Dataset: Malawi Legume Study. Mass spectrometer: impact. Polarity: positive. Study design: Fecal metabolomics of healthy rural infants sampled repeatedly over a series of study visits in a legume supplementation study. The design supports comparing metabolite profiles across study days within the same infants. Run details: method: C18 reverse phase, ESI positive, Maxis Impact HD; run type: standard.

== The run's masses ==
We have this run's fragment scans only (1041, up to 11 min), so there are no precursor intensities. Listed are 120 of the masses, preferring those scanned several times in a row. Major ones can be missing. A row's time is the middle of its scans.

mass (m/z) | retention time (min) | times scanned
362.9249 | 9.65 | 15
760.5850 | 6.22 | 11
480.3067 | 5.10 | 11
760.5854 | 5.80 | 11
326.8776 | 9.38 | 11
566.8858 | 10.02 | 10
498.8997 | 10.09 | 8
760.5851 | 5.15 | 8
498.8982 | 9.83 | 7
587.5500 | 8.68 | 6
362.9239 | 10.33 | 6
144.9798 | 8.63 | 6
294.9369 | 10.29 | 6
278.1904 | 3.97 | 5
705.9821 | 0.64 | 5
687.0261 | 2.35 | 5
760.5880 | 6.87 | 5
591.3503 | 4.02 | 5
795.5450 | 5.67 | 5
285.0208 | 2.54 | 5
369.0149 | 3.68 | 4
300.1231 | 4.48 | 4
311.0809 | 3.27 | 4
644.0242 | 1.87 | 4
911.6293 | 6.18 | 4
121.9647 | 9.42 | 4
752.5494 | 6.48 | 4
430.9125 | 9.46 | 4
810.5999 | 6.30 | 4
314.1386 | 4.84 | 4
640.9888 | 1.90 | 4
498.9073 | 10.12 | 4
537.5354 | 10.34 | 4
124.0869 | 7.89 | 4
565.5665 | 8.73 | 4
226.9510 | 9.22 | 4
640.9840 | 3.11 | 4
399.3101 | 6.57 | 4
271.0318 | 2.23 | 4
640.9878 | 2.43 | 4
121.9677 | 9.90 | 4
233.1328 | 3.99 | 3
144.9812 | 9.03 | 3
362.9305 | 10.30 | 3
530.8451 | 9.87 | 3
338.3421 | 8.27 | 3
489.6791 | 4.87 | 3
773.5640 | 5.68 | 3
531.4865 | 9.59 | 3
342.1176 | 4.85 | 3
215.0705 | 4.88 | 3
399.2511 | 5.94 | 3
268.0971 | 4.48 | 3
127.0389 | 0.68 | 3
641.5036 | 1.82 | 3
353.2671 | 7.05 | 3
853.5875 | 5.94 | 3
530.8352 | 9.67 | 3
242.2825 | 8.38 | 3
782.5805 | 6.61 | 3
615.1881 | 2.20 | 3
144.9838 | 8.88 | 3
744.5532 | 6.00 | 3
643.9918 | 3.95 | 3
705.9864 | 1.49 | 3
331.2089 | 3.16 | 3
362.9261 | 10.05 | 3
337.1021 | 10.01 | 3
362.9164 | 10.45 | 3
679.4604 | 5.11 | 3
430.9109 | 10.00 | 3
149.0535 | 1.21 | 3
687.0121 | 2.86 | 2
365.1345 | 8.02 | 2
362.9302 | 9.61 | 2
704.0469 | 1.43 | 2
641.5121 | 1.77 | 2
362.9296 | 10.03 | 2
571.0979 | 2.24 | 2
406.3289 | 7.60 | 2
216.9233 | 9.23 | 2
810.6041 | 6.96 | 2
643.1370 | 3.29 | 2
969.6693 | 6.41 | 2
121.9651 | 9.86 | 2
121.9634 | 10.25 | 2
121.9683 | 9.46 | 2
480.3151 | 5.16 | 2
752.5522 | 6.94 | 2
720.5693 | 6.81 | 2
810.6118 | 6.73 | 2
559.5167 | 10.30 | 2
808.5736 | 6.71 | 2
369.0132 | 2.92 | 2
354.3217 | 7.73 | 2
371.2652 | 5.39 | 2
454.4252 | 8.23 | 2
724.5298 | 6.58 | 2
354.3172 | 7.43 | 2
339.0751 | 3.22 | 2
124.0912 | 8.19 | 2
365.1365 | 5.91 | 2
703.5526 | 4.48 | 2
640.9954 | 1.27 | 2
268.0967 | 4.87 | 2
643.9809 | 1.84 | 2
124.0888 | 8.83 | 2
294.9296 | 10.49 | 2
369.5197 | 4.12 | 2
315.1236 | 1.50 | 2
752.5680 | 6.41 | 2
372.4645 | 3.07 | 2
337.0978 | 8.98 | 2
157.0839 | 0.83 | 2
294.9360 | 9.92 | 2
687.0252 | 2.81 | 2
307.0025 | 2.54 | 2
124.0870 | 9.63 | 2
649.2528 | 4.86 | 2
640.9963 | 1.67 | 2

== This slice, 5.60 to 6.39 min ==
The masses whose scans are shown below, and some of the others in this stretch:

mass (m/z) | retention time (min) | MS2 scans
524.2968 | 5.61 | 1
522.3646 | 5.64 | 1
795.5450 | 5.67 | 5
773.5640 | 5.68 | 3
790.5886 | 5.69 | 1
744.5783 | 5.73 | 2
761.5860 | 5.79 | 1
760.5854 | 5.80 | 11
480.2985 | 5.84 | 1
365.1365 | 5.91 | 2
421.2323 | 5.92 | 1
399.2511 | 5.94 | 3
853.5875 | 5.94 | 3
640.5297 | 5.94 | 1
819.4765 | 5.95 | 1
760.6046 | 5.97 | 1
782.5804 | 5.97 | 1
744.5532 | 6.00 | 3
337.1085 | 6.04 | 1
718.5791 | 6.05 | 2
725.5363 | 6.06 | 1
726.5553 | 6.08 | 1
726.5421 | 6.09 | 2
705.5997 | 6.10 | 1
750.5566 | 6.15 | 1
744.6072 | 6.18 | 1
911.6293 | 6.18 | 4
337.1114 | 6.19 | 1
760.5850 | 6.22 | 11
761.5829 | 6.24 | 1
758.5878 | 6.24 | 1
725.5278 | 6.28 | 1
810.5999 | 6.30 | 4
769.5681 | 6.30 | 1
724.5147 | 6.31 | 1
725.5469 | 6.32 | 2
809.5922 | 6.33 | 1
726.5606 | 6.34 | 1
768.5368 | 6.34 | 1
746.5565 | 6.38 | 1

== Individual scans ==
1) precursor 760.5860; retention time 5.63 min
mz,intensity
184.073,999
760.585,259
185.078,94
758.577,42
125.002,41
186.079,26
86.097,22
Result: Lipid: PC 34:1 (C42H82NO8P, [M+H]+).

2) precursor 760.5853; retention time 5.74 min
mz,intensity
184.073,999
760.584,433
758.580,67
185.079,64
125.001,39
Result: Level 3: PC 34:1 | C42H82NO8P | [M+H]+.

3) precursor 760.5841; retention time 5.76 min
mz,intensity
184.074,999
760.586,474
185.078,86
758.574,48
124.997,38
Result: Level 3: PC 34:1 | C42H82NO8P | [M+H]+.

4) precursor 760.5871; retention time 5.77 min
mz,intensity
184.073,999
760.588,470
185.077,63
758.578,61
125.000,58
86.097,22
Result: Peaks explained: 184.073 C5H15NO4P+, 125.000 C2H6O4P+. Fragments are those of a phosphatidylcholine. Mass fits PC 34:1, C42H82NO8P, as [M+H]+. Only the total of carbons and double bonds is known.

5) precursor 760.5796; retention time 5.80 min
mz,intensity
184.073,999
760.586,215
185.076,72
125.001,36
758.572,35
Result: C42H83NO8P+; most likely C42H82NO8P as [M+H]+. No structure assigned. Class: Glycerophospholipids.

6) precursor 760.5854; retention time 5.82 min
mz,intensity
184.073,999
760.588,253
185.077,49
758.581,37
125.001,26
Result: PC 34:1, C42H82NO8P, [M+H]+; phosphatidylcholine by its class-specific fragments.

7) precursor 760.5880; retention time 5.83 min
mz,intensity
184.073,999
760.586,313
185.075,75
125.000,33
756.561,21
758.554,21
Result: Level 3: PC 34:1 | C42H82NO8P | [M+H]+.

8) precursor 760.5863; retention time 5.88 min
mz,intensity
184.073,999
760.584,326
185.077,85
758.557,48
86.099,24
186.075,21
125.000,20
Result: Lipid: PC 34:1 (C42H82NO8P, [M+H]+). Only the total of carbons and double bonds is known.

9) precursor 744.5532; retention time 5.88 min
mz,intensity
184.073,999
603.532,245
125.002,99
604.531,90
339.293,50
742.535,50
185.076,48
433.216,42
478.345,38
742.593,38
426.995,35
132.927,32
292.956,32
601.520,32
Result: Fragment formulas: 604.531 C38H70NO4+, 184.073 C5H15NO4P+. Composition C41H79NO8P+; not identified further.

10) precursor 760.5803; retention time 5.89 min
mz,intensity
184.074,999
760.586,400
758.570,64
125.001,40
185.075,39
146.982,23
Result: Peaks explained: 184.074 C5H15NO4P+, 125.001 C2H6O4P+. C42H83NO8P+; most likely C42H82NO8P as [M+H]+. No structure assigned.

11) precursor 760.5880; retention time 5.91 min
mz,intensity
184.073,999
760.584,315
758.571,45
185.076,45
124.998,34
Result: phosphatidylcholine; PC 34:1; C42H82NO8P; [M+H]+.

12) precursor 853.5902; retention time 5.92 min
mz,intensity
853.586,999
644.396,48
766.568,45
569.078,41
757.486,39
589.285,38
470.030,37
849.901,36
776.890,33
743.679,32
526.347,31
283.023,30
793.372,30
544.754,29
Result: Best ion formula, uncertain: C42H86NaO15+. Another ion of the same compound would help confirm this.

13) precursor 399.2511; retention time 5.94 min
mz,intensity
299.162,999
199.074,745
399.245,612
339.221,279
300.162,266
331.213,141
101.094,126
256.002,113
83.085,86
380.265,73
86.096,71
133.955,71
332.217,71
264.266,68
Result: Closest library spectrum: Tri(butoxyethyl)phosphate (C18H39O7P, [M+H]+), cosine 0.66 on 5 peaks; too weak to name it. No formula scored well. Low-mass fragments fit 86.096 C5H12N+, 83.085 C6H11+.

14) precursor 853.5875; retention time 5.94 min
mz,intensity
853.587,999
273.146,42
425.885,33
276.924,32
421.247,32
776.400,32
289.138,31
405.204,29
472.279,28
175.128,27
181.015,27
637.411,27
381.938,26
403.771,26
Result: Composition C42H86NaO15+; not identified further. Another ion of the same compound would help confirm this.

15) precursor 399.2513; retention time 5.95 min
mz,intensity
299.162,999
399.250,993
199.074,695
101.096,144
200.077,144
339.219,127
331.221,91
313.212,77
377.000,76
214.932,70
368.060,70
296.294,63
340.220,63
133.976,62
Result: Tentatively Tri(butoxyethyl)phosphate, CCCCOCCOP(=O)(OCCOCCCC)OCCOCCCC or a related isomer (C18H39O7P, [M+H]+). Class: Organic phosphoric acids and derivatives.
Possible structures for C18H39O7P [M+H]+ (probability): Tri(butoxyethyl)phosphate, CCCCOCCOP(=O)(OCCOCCCC)OCCOCCCC: 62%; tris[1-(2-methylpropoxy)ethyl] phosphate, CC(C)COC(C)OP(=O)(OC(C)OCC(C)C)OC(C)OCC(C)C: 8%; not listed: 30%

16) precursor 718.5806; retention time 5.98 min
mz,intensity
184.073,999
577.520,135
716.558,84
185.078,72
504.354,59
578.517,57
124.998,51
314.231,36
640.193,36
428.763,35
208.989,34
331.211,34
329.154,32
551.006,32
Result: A weak lead: PC O-32:1, C40H80NO7P, [M+H]+.

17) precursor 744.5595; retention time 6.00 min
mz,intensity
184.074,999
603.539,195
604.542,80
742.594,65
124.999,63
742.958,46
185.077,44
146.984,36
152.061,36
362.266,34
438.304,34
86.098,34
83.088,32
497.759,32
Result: Best ion formula, uncertain: C41H79NO8P+. Class: Glycerophospholipids.

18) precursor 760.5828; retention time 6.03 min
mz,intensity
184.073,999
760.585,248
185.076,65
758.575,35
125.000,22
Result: PC 34:1, C42H82NO8P, [M+H]+; phosphatidylcholine by its class-specific fragments.

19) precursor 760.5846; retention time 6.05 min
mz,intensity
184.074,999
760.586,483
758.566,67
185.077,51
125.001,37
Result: Lipid: PC 34:1 (C42H82NO8P, [M+H]+).

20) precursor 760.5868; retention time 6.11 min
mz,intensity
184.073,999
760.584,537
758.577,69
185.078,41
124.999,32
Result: Lipid: PC 34:1 (C42H82NO8P, [M+H]+).

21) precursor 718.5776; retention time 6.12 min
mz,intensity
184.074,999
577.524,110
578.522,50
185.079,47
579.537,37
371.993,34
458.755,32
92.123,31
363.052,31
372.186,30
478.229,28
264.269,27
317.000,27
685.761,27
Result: Level 3: PC O-32:1 | C40H80NO7P | [M+H]+.

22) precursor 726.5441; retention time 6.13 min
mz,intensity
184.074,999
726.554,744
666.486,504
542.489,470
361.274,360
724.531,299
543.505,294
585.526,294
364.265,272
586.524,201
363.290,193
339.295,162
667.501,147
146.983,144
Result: Best ion formula, uncertain: C41H77NO7P+.

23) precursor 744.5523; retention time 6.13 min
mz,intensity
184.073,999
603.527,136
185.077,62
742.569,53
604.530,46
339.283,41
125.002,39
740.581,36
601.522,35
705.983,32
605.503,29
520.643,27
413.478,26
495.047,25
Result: Composition C41H79NO8P+; not identified further.

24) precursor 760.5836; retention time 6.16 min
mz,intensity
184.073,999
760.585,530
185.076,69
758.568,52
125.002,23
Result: phosphatidylcholine; PC 34:1; C42H82NO8P; [M+H]+.

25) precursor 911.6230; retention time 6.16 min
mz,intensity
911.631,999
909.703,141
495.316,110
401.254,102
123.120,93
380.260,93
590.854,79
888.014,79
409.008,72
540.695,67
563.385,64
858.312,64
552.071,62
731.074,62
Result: Best ion formula, uncertain: C45H92NaO16+. Another ion of the same compound would help confirm this.

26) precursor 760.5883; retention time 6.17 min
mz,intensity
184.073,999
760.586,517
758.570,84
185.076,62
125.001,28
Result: phosphatidylcholine; PC 34:1; C42H82NO8P; [M+H]+.

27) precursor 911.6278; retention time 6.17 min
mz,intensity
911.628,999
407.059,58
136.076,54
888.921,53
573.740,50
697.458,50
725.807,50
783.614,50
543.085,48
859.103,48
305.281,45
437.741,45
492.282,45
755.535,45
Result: Best ion formula, uncertain: C45H92NaO16+. Another ion of the same compound would help confirm this.

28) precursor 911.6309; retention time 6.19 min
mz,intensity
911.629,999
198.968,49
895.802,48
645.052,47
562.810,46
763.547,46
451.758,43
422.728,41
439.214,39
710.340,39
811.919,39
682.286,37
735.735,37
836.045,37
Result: Composition C45H92NaO16+; not identified further. Another ion of the same compound would help confirm this.

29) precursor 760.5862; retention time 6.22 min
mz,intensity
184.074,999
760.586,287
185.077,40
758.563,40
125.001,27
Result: [M+H]+ of PC 34:1, C42H82NO8P (rule-based lipid annotation).

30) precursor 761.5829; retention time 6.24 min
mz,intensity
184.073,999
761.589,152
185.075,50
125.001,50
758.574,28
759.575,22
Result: Probably PC 34:1, C42H82NO8P, as [M+H]+. What was isolated is the M+1 isotope of that ion.

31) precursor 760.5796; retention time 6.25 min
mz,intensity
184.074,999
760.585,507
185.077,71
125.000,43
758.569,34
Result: C42H83NO8P+; most likely C42H82NO8P as [M+H]+. No structure assigned.

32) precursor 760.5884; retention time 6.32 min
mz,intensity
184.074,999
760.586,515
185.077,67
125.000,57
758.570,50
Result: Assigned product ions: 184.074 C5H15NO4P+, 125.000 C2H6O4P+. Lipid: PC 34:1 (C42H82NO8P, [M+H]+).

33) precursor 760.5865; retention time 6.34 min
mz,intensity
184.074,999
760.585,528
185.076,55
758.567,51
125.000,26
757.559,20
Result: Level 3: PC 34:1 | C42H82NO8P | [M+H]+.

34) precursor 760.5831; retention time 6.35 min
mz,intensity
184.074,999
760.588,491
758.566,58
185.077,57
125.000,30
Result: Fragments are those of a phosphatidylcholine. Mass fits PC 34:1, C42H82NO8P, as [M+H]+.

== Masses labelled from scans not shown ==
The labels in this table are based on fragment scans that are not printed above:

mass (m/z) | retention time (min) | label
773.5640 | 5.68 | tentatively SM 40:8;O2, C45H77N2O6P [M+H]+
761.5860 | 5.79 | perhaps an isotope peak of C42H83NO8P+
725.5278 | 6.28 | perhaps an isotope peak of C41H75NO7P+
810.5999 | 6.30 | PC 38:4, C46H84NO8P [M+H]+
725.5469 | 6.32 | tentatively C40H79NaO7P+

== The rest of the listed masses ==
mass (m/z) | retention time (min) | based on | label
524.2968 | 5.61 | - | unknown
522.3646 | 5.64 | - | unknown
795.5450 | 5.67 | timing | probably [M+Na]+ of the molecule that gives 773.5640 (tentatively SM 40:8;O2)
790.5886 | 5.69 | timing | probably [M+NH4]+ of the molecule that gives 773.5640 (tentatively SM 40:8;O2)
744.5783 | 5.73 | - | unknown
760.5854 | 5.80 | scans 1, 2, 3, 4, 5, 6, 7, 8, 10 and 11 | PC 34:1, C42H82NO8P [M+H]+
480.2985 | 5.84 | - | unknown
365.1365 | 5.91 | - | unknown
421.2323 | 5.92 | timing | probably [M+Na]+ of the molecule that gives 399.2511 (tentatively Tri(butoxyethyl)phosphate or an isomer), usually a lab contaminant
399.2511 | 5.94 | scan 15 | tentatively Tri(butoxyethyl)phosphate or an isomer, C18H39O7P [M+H]+, usually a lab contaminant
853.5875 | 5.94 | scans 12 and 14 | tentatively C42H86NaO15+
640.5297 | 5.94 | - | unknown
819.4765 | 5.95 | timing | probably [2M+Na]+ of the molecule that gives 399.2511 (tentatively Tri(butoxyethyl)phosphate or an isomer), usually a lab contaminant
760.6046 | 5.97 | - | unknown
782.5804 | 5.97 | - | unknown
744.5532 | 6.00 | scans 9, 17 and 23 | C41H79NO8P+
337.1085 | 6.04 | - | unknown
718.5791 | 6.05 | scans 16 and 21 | PC O-32:1, C40H80NO7P [M+H]+
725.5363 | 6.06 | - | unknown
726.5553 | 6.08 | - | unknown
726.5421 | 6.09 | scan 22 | tentatively C41H77NO7P+
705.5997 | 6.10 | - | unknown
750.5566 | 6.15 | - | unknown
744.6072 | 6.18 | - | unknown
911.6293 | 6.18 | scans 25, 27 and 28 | tentatively C45H92NaO16+
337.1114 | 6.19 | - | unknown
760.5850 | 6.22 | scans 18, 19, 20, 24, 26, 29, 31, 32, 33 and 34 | PC 34:1, C42H82NO8P [M+H]+
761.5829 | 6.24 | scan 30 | perhaps an isotope peak of C42H83NO8P+
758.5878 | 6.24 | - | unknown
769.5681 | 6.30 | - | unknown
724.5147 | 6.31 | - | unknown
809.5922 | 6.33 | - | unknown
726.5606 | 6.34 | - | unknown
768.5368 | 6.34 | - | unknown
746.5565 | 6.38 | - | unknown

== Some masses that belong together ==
- At 5.68 min, 3 masses probably come from one molecule, tentatively SM 40:8;O2 (C45H77N2O6P): 773.5640 [M+H]+, 795.5450 [M+Na]+ and 790.5886 [M+NH4]+.
- At 5.94 min, 3 masses probably come from one molecule, tentatively Tri(butoxyethyl)phosphate or an isomer (C18H39O7P), usually a lab contaminant: 399.2511 [M+H]+, 421.2323 [M+Na]+ and 819.4765 [2M+Na]+.